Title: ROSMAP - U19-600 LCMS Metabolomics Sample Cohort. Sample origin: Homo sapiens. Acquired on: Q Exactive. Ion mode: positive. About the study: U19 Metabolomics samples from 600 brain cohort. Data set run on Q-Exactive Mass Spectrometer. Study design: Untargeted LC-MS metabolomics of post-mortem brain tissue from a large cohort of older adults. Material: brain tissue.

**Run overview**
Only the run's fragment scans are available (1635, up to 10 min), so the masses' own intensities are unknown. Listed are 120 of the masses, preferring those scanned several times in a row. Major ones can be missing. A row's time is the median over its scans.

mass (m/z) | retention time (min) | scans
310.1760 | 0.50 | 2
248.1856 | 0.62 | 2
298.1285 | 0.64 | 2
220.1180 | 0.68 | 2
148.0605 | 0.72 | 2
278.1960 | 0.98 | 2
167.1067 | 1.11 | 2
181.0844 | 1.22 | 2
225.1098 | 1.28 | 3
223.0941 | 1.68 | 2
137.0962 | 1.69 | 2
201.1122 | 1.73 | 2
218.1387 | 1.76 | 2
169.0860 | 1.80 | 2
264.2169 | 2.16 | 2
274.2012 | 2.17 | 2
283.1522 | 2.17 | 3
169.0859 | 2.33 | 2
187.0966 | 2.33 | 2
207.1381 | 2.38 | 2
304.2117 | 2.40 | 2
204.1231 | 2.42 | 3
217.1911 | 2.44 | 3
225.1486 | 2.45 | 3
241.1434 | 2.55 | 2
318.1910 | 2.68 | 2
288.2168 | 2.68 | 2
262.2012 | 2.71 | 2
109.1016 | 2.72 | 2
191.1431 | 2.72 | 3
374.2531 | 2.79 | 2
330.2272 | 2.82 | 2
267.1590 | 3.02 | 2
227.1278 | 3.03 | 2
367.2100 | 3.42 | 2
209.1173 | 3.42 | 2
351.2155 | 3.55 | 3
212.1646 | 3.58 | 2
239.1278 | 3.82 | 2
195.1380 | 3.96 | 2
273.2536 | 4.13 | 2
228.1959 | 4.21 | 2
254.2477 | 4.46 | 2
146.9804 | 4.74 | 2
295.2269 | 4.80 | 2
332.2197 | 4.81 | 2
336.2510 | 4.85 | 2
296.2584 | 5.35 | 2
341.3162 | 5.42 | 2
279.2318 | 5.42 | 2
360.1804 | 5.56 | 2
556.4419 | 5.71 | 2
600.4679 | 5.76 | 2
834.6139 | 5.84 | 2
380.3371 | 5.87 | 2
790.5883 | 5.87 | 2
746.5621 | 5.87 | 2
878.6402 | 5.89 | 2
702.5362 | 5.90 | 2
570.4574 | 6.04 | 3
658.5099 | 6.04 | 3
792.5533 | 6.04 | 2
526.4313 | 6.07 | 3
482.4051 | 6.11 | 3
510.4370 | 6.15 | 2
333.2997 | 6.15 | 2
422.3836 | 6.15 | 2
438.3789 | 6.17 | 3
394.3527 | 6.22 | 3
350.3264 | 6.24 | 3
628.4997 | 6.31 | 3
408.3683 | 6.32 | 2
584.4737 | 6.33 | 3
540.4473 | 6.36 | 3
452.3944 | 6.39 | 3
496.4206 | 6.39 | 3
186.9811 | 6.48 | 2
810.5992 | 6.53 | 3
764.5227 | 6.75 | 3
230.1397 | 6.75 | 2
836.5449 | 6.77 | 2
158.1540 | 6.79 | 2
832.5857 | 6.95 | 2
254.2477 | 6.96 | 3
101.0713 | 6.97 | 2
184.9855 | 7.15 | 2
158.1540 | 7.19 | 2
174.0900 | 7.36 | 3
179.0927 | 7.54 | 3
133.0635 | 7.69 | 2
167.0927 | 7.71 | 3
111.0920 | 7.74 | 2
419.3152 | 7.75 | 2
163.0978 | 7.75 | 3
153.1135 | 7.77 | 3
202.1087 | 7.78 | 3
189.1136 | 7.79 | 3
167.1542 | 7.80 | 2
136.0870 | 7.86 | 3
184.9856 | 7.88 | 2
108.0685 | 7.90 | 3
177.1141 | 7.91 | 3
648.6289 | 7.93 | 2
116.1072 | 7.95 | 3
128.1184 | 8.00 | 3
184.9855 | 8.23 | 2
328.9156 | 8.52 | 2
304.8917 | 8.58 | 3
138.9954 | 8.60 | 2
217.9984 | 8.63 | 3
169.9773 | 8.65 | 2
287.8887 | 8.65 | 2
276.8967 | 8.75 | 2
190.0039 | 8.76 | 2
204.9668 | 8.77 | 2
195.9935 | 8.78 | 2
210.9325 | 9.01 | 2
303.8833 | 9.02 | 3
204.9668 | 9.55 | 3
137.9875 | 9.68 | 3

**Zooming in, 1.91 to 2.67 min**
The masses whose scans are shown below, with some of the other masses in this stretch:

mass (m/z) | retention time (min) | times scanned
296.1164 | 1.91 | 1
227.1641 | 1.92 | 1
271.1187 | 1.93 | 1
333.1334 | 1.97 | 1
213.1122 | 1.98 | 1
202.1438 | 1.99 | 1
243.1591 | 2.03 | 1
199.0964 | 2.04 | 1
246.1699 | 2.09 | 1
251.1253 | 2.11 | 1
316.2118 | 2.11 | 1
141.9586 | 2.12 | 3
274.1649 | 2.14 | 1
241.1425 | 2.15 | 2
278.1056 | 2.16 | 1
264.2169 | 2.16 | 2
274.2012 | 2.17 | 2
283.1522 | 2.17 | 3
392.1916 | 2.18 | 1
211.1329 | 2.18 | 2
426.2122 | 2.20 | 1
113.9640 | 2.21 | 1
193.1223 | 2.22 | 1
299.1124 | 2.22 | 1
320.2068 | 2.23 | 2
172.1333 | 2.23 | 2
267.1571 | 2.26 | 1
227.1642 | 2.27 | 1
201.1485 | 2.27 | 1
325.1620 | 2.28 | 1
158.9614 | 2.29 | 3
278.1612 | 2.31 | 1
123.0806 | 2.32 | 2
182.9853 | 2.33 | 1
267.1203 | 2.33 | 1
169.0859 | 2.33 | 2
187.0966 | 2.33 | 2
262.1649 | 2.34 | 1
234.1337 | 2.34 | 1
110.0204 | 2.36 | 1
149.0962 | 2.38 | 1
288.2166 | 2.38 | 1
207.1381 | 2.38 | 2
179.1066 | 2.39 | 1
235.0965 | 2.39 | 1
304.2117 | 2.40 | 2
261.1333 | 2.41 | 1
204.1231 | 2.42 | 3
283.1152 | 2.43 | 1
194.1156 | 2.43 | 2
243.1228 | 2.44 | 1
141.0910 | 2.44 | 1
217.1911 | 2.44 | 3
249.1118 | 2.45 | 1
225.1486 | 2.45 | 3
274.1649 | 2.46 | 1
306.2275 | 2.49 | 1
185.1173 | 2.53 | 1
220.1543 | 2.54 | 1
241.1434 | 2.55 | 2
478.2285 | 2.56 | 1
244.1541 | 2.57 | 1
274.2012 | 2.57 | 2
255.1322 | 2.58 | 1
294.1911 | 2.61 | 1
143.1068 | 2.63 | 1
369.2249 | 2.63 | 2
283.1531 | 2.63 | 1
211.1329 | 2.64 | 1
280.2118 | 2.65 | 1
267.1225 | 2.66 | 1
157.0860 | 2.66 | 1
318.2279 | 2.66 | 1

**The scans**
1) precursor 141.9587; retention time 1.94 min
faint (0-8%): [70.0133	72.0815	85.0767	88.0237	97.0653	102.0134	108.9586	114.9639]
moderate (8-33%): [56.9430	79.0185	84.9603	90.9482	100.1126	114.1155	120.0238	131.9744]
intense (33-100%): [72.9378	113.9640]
Likely inorganic or metal-containing ion. (p = 0.80)

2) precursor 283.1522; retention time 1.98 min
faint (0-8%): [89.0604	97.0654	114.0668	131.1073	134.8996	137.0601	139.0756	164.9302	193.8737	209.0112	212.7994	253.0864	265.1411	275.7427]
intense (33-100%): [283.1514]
Ion formula probably C13H24NaO5+. This scan alone may not settle the call.

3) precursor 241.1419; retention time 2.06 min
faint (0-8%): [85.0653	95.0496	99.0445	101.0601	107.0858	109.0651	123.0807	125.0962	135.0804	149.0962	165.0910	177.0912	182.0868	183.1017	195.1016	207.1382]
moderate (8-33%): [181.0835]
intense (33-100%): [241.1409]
Ion formula probably C11H22NaO4+. (p = 0.59).
Annotated peaks: 85.0653: C5H9O+; 95.0496: C6H7O+; 99.0445: C5H7O2+; 101.0601: C5H9O2+; 107.0858: C8H11+; 109.0651: C7H9O+; 123.0807: C8H11O+; 125.0962: C8H13O+; 135.0804: C9H11O+; 149.0962: C10H13O+; 181.0835: C8H14NaO3+ (loss of C3H8O); 241.1409: C11H22NaO4+ precursor

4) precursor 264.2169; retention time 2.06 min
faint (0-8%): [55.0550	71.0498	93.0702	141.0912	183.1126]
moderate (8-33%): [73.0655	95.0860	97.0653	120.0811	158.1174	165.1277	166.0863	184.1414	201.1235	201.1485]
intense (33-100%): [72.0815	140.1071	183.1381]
Ion formula probably C13H30NO4+. (p = 0.89).
Annotated peaks: 55.0550: C4H7+; 71.0498: C4H7O+; 72.0815: C4H10N+; 73.0655: C4H9O+; 93.0702: C7H9+; 95.0860: C7H11+; 97.0653: C6H9O+; 120.0811: C8H10N+; 140.1071: C8H14NO+; 141.0912: C8H13O2+; 165.1277: C11H17O+; 183.1381: C11H19O2+; 201.1485: C11H21O3+

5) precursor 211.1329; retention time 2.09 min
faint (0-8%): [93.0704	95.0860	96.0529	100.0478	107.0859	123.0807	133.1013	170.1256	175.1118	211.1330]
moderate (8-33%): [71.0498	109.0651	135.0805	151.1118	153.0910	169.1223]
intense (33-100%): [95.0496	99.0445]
The ion is C12H19O3+. (p = 1.00).
Annotated peaks: 71.0498: C4H7O+; 93.0704: C7H9+; 95.0496: C6H7O+; 99.0445: C5H7O2+; 107.0859: C8H11+; 109.0651: C7H9O+; 133.1013: C10H13+ (loss of C2H6O3); 135.0805: C9H11O+ (loss of C3H8O2); 151.1118: C10H15O+ (loss of C2H4O2); 153.0910: C9H13O2+ (loss of C3H6O); 169.1223: C10H17O2+ (loss of C2H2O); 211.1330: C12H19O3+ precursor

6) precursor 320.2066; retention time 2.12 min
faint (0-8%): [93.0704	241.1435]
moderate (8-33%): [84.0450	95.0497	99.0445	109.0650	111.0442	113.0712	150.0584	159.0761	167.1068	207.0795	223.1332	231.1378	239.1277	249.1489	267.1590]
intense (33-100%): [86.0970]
Ion formula probably C15H30NO6+. (p = 0.61).
Annotated peaks: 84.0450: C4H6NO+; 86.0970: C5H12N+; 93.0704: C7H9+; 95.0497: C6H7O+; 99.0445: C5H7O2+; 109.0650: C7H9O+; 111.0442: C6H7O2+; 167.1068: C10H15O2+; 223.1332: C13H19O3+; 231.1378: C15H19O2+; 239.1277: C13H19O4+; 241.1435: C13H21O4+; 249.1489: C15H21O3+; 267.1590: C15H23O4+ (loss of 2 H2O + NH3)

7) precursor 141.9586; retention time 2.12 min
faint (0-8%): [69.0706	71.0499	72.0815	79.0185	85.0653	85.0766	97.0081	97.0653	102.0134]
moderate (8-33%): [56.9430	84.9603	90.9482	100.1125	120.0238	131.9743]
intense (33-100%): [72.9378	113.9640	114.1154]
Likely inorganic or metal-containing ion. (p = 0.80)

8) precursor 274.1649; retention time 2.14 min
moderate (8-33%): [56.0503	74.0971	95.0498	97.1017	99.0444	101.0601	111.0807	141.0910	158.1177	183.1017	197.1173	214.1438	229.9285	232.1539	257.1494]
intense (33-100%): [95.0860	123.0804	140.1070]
The ion is C13H24NO5+. (p = 0.99).
Annotated peaks: 56.0503: C3H6N+; 74.0971: C4H12N+; 95.0498: C6H7O+; 95.0860: C7H11+; 97.1017: C7H13+; 99.0444: C5H7O2+; 101.0601: C5H9O2+; 111.0807: C7H11O+; 123.0804: C8H11O+; 140.1070: C8H14NO+; 141.0910: C8H13O2+; 158.1177: C8H16NO2+; 183.1017: C10H15O3+ (loss of C3H9NO2); 197.1173: C11H17O3+ (loss of C2H7NO2); 214.1438: C11H20NO3+ (loss of C2H4O2)

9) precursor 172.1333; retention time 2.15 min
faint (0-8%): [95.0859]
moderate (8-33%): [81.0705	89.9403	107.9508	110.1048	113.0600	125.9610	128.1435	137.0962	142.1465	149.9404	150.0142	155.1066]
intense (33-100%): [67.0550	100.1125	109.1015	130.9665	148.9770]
The ion is C9H18NO2+. (p = 0.99).
Annotated peaks: 67.0550: C5H7+; 81.0705: C6H9+ (loss of C3H9NO2); 95.0859: C7H11+ (loss of C2H7NO2); 109.1015: C8H13+ (loss of CH5NO2); 113.0600: C6H9O2+ (loss of C3H9N); 137.0962: C9H13O+ (loss of H2O + NH3); 155.1066: C9H15O2+ (loss of NH3)

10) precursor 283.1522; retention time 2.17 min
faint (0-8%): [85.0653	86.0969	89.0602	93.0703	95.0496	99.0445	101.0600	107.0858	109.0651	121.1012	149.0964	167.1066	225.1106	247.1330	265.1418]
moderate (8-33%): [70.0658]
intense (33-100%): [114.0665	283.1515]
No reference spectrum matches. No formula scored well. Neutral losses: H2O to 265.1418. Fragments with one fitting formula: 121.1012 C9H13+, 114.0665 C4H8N3O+, 107.0858 C8H11+, 101.0600 C5H9O2+, 99.0445 C5H7O2+, 93.0703 C7H9+, 89.0602 C4H9O2+, 86.0969 C5H12N+, 85.0653 C5H9O+, 70.0658 C4H8N+. Commonly read as 89.0602 (polyethylene glycol unit), 86.0969 (leucine or isoleucine immonium), 70.0658 (proline immonium), though other structures fit.

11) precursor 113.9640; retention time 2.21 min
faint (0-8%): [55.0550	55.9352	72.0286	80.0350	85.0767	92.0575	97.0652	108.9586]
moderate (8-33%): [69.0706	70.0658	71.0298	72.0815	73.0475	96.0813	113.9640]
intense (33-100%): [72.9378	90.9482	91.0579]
Reads as iron adduct ion (FeC2H4NO+). (p = 0.97)

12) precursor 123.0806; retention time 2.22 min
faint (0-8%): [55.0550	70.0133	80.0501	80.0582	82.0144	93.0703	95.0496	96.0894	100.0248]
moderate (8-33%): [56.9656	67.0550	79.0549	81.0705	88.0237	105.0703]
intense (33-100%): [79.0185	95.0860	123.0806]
Likely formula C8H10O ([M+H]+, ion C8H11O+). (p = 0.86).
Annotated peaks: 55.0550: C4H7+ (loss of C4H4O); 67.0550: C5H7+ (loss of C3H4O); 79.0185: C5H3O+ (loss of C3H8); 79.0549: C6H7+ (loss of C2H4O); 81.0705: C6H9+ (loss of C2H2O); 93.0703: C7H9+ (loss of CH2O); 95.0496: C6H7O+ (loss of C2H4); 95.0860: C7H11+ (loss of CO); 105.0703: C8H9+ (loss of H2O); 123.0806: C8H11O+ precursor

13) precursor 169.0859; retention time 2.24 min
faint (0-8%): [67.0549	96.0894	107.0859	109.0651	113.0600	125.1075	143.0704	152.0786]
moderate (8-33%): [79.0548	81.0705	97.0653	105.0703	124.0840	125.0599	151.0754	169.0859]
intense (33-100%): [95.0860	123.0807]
The ion is C9H13O3+. (p = 1.00).
Annotated peaks: 67.0549: C5H7+; 79.0548: C6H7+ (loss of C3H6O3); 81.0705: C6H9+ (loss of C3H4O3); 95.0860: C7H11+ (loss of C2H2O3); 97.0653: C6H9O+ (loss of C3H4O2); 105.0703: C8H9+ (loss of CH2O2 + H2O); 109.0651: C7H9O+ (loss of C2H4O2); 123.0807: C8H11O+ (loss of CH2O2); 125.0599: C7H9O2+ (loss of C2H4O); 143.0704: C7H11O3+ (loss of C2H2); 151.0754: C9H11O2+ (loss of H2O); 169.0859: C9H13O3+ precursor

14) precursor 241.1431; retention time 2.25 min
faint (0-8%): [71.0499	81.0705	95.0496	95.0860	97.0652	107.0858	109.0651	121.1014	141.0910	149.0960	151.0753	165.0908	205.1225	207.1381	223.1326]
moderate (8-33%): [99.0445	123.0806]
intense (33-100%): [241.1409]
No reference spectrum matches. Ranked ion formulas (unconfirmed): C13H21O4+ 0.87. If right, neutral C13H20O4, [M+H]+. Assuming C13H21O4+: assigned product ions: 223.1326 C13H19O3+, 205.1225 C13H17O2+, 165.0908 C10H13O2+, 151.0753 C9H11O2+, 149.0960 C10H13O+, 141.0910 C8H13O2+, 123.0806 C8H11O+, 121.1014 C9H13+, 109.0651 C7H9O+, 107.0858 C8H11+, 99.0445 C5H7O2+, 97.0652 C6H9O+, 95.0860 C7H11+, 95.0496 C6H7O+, 81.0705 C6H9+, 71.0499 C4H7O+. Neutral losses: H2O to 223.1326, 2 H2O to 205.1225, C6H10O4 to 95.0860.

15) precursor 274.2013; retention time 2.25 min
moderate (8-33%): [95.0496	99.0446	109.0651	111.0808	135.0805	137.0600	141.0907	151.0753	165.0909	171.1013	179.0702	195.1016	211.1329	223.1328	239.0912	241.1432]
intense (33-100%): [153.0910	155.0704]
Ion formula probably C14H28NO4+. This scan alone may not settle the call. Much of the strong signal is not assigned to this ion.

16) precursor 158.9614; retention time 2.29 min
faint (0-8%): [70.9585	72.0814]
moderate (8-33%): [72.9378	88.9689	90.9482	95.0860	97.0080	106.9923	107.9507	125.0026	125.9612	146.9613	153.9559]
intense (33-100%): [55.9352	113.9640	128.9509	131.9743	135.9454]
Likely salt cluster ion. (p = 0.80)

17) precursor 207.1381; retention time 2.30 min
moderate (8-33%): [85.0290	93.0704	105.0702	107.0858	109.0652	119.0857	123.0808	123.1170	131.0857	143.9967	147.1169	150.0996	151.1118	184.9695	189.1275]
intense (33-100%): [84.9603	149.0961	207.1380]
Likely formula C13H18O2 ([M+H]+, ion C13H19O2+). (p = 0.86).
Annotated peaks: 85.0290: C4H5O2+; 93.0704: C7H9+; 105.0702: C8H9+; 107.0858: C8H11+; 109.0652: C7H9O+ (loss of C6H10O); 119.0857: C9H11+ (loss of C4H8O2); 123.0808: C8H11O+ (loss of C5H8O); 123.1170: C9H15+ (loss of C4H4O2); 131.0857: C10H11+ (loss of C3H8O2); 147.1169: C11H15+ (loss of C2H4O2); 149.0961: C10H13O+ (loss of C3H6O); 151.1118: C10H15O+ (loss of C3H4O); 189.1275: C13H17O+ (loss of H2O); 207.1380: C13H19O2+ precursor

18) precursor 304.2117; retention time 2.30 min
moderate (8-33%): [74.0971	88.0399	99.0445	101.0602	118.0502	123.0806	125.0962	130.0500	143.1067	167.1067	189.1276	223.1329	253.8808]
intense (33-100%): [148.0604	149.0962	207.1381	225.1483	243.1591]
Ion formula probably C15H30NO5+. (p = 0.81).
Annotated peaks: 99.0445: C5H7O2+; 101.0602: C5H9O2+; 123.0806: C8H11O+; 125.0962: C8H13O+; 143.1067: C8H15O2+; 149.0962: C10H13O+; 167.1067: C10H15O2+; 189.1276: C13H17O+; 207.1381: C13H19O2+; 223.1329: C13H19O3+; 225.1483: C13H21O3+; 243.1591: C13H23O4+ (loss of C2H7NO)

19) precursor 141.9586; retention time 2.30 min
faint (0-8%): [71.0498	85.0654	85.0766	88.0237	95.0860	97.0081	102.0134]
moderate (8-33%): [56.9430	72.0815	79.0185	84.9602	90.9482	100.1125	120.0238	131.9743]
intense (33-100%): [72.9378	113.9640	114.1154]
Likely inorganic or metal-containing ion. (p = 0.80)

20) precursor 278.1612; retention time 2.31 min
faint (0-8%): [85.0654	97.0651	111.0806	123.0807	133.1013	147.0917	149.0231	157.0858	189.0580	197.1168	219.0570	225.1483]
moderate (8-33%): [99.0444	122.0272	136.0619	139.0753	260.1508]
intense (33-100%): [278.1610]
Formula C13H19N5O2 ([M+H]+), rings plus double bonds: 7. No structure assigned.
Annotated peaks: 85.0654: C5H9O+; 97.0651: C6H9O+; 99.0444: C5H7O2+; 111.0806: C7H11O+; 123.0807: C8H11O+; 133.1013: C10H13+; 136.0619: C5H6N5+; 139.0753: C8H11O2+; 147.0917: C9H11N2+; 197.1168: C9H15N3O2+•; 225.1483: C11H19N3O2+•; 260.1508: C13H18N5O+ (loss of H2O); 278.1610: C13H20N5O2+ precursor

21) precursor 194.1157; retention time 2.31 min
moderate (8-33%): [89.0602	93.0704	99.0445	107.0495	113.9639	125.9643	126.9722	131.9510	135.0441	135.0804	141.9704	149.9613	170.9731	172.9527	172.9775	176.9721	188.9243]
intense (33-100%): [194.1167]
Likely inorganic or metal-containing ion. This scan alone may not settle the call. (p = 0.78)

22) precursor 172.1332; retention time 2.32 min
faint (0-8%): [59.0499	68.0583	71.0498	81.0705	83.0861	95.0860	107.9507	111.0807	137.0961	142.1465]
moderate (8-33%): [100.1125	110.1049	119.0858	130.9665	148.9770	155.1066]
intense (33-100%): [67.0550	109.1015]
Likely formula C9H14O2 ([M+NH4]+, ion C9H18NO2+). (p = 0.90).
Annotated peaks: 67.0550: C5H7+; 81.0705: C6H9+ (loss of C3H9NO2); 83.0861: C6H11+ (loss of C3H7NO2); 95.0860: C7H11+ (loss of C2H7NO2); 109.1015: C8H13+ (loss of CH5NO2); 111.0807: C7H11O+ (loss of C2H7NO); 119.0858: C9H11+ (loss of 2 H2O + NH3); 137.0961: C9H13O+ (loss of H2O + NH3); 155.1066: C9H15O2+ (loss of NH3)

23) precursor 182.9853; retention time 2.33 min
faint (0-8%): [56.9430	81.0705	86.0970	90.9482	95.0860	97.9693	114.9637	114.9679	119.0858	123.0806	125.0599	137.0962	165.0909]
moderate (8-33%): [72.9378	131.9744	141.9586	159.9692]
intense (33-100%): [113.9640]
Likely inorganic or metal-containing ion. (p = 0.80)

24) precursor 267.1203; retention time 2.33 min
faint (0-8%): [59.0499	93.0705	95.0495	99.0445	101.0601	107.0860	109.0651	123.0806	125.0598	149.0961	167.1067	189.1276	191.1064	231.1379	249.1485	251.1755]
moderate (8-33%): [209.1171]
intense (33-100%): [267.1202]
Likely formula C12H20O5 ([M+Na]+, ion C12H20NaO5+). (p = 0.85).
Annotated peaks: 59.0499: C3H7O+; 93.0705: C7H9+; 95.0495: C6H7O+; 99.0445: C5H7O2+; 101.0601: C5H9O2+; 107.0860: C8H11+; 109.0651: C7H9O+; 123.0806: C8H11O+; 125.0598: C7H9O2+; 149.0961: C10H13O+; 167.1067: C10H15O2+; 191.1064: C12H15O2+; 209.1171: C12H17O3+; 267.1202: C12H20NaO5+ precursor

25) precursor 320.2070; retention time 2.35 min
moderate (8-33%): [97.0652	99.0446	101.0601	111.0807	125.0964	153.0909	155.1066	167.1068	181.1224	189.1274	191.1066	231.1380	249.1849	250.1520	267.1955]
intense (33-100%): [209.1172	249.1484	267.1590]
Likely formula C15H26O6 ([M+NH4]+, ion C15H30NO6+). (p = 0.90).
Annotated peaks: 97.0652: C6H9O+; 99.0446: C5H7O2+; 101.0601: C5H9O2+; 111.0807: C7H11O+; 125.0964: C8H13O+; 153.0909: C9H13O2+; 155.1066: C9H15O2+; 167.1068: C10H15O2+; 189.1274: C13H17O+; 191.1066: C12H15O2+; 209.1172: C12H17O3+; 231.1380: C15H19O2+; 249.1484: C15H21O3+; 267.1590: C15H23O4+ (loss of 2 H2O + NH3)

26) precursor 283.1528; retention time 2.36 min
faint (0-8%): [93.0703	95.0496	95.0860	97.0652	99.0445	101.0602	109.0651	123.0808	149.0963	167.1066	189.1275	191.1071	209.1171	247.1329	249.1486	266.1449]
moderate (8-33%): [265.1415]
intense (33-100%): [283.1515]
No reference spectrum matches. No formula scored well. Neutral losses: 2 H2O to 247.1329. Fragments with one fitting formula: 149.0963 C10H13O+, 123.0808 C8H11O+, 109.0651 C7H9O+, 101.0602 C5H9O2+, 99.0445 C5H7O2+, 97.0652 C6H9O+, 95.0860 C7H11+, 95.0496 C6H7O+, 93.0703 C7H9+.

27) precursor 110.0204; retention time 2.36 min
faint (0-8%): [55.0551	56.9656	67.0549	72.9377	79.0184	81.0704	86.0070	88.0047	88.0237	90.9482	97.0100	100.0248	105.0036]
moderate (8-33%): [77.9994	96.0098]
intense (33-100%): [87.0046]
Likely inorganic or metal-containing ion. This scan alone may not settle the call. (p = 0.89)

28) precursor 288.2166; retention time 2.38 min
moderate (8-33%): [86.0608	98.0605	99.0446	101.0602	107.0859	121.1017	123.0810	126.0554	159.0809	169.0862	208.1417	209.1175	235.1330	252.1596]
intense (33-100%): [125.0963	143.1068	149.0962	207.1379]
Ion formula probably C15H30NO4+. (p = 0.75).
Annotated peaks: 99.0446: C5H7O2+; 101.0602: C5H9O2+; 107.0859: C8H11+; 121.1017: C9H13+; 123.0810: C8H11O+; 125.0963: C8H13O+; 143.1068: C8H15O2+; 149.0962: C10H13O+; 207.1379: C13H19O2+

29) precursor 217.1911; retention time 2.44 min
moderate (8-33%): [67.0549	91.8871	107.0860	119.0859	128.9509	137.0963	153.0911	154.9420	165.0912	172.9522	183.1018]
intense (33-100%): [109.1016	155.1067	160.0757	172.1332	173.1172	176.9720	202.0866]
Ion formula probably C11H25N2O2+. This ion alone may not settle the call. Much of the strong signal is not assigned to this ion.

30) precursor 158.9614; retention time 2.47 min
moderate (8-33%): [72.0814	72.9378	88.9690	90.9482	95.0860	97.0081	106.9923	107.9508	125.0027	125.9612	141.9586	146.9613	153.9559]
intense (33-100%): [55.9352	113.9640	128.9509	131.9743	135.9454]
Likely salt cluster ion. (p = 0.80)

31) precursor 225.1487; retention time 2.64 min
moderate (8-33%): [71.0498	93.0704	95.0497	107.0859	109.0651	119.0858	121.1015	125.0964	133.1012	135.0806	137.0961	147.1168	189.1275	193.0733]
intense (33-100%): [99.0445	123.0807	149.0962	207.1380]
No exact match. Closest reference: 7-methylidene-10-oxo-4-propan-2-ylundec-5-enoic acid, C=C(C=CC(CCC(=O)O)C(C)C)CCC(C)=O ([M+H]+ 253.1798), shifted by -28.0313 (-C2H4). 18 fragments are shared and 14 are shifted. Ion C13H21O3+, neutral C13H20O3. Treat the relationship as a lead only.
Annotated peaks: 93.0704: C7H9+; 95.0497: C6H7O+; 99.0445: C5H7O2+; 107.0859: C8H11+; 109.0651: C7H9O+; 119.0858: C9H11+; 121.1015: C9H13+; 123.0807: C8H11O+; 133.1012: C10H13+ (loss of C3H8O3); 137.0961: C9H13O+ (loss of C4H8O2); 147.1168: C11H15+ (loss of C2H6O3); 149.0962: C10H13O+ (loss of C3H8O2); 189.1275: C13H17O+ (loss of 2 H2O); 207.1380: C13H19O2+ (loss of H2O)

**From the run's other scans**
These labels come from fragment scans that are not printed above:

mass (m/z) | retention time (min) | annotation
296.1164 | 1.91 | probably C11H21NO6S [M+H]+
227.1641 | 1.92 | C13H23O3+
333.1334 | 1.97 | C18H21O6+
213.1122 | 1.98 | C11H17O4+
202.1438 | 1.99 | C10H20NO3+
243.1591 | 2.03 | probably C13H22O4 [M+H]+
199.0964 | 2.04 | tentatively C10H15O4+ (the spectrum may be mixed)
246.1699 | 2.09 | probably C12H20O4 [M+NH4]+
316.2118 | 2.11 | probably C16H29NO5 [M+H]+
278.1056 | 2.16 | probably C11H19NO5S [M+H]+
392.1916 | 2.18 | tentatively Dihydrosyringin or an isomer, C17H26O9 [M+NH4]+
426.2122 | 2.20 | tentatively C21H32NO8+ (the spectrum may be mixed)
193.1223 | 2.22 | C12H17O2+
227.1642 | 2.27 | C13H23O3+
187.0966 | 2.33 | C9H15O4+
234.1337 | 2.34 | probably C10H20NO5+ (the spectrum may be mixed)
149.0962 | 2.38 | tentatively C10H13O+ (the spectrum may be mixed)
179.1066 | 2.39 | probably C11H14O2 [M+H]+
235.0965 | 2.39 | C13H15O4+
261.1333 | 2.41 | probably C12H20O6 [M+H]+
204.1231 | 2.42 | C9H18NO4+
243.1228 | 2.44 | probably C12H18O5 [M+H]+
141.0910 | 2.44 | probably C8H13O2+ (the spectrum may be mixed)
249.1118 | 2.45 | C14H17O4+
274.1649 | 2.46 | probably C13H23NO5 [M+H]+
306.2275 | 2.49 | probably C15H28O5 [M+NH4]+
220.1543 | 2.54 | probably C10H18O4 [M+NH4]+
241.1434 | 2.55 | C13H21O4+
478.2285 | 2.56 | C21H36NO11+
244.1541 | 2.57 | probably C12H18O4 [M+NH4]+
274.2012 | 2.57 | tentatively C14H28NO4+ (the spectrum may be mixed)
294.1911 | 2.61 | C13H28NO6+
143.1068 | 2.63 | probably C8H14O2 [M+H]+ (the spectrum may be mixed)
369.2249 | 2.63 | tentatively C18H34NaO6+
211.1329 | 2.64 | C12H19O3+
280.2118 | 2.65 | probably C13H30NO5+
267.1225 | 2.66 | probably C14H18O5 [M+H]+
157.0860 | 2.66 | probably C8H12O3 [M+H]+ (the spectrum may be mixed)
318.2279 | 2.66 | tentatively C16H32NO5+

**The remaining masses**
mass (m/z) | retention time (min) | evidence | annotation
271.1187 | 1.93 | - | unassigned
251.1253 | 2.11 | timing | probably [M+Na]+ of the molecule that gives 246.1699 (C12H20O4)
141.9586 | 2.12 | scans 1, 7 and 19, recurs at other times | probably an inorganic or metal-containing ion (perhaps background, or a peak's tail)
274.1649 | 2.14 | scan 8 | C13H24NO5+
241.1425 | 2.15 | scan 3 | tentatively C11H22NaO4+
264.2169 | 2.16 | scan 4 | tentatively C13H30NO4+
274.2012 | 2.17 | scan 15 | tentatively C14H28NO4+ (the spectrum may be mixed)
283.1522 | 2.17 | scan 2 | tentatively C13H24NaO5+
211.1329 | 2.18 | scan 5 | C12H19O3+
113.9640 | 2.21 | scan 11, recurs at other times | probably an iron adduct ion (perhaps background, or a peak's tail)
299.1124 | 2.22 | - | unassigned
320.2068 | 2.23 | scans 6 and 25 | probably C15H26O6 [M+NH4]+
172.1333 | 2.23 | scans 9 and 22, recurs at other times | probably C9H14O2 [M+NH4]+ (perhaps background, or a peak's tail)
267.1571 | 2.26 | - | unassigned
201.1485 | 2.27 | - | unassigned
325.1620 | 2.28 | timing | probably [M+Na]+ of the molecule that gives 320.2068 (C15H26O6)
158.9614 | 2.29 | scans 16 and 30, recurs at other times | probably a salt cluster ion (perhaps background, or a peak's tail)
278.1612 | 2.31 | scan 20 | probably C13H19N5O2 [M+H]+
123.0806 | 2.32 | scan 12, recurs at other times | probably C8H10O [M+H]+ (perhaps background, or a peak's tail)
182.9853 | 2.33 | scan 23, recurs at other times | probably an inorganic or metal-containing ion (perhaps background, or a peak's tail)
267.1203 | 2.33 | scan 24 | probably C12H20O5 [M+Na]+
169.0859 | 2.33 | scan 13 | C9H13O3+
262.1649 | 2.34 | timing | probably [M+NH4]+ of the molecule that gives 267.1203 (C12H20O5)
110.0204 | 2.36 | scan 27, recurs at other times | probably an inorganic or metal-containing ion (perhaps background, or a peak's tail)
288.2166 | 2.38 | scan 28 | tentatively C15H30NO4+
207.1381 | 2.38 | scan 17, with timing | probably [M+H-H2O]+ of the molecule that gives 225.1486 (C13H20O3)
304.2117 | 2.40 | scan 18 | tentatively C15H30NO5+
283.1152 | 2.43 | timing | probably [M+Na]+ of the molecule that gives 261.1333 (C12H20O6)
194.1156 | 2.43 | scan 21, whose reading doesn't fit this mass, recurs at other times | unassigned (perhaps background, or a peak's tail)
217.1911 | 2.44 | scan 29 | tentatively C11H25N2O2+ (the spectrum may be mixed)
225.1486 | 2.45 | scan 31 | probably C13H20O3 [M+H]+
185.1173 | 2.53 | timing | probably [M+H-H2O]+ of the molecule that gives 220.1543 (C10H18O4)
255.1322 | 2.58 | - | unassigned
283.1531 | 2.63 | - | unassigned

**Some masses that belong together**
- At 2.09 min, 2 masses probably come from one molecule, C12H20O4: 246.1699 [M+NH4]+ and 251.1253 [M+Na]+.
- At 2.23 min, 2 masses probably come from one molecule, C15H26O6: 320.2068 [M+NH4]+ and 325.1620 [M+Na]+.
- At 2.33 min, 2 masses probably come from one molecule, C12H20O5: 267.1203 [M+Na]+ and 262.1649 [M+NH4]+.
- At 2.41 min, 2 masses probably come from one molecule, C12H20O6: 261.1333 [M+H]+ and 283.1152 [M+Na]+.
- At 2.45 min, 2 masses probably come from one molecule, C13H20O3: 225.1486 [M+H]+ and 207.1381 [M+H-H2O]+.
- At 2.54 min, 2 masses probably come from one molecule, C10H18O4: 220.1543 [M+NH4]+ and 185.1173 [M+H-H2O]+.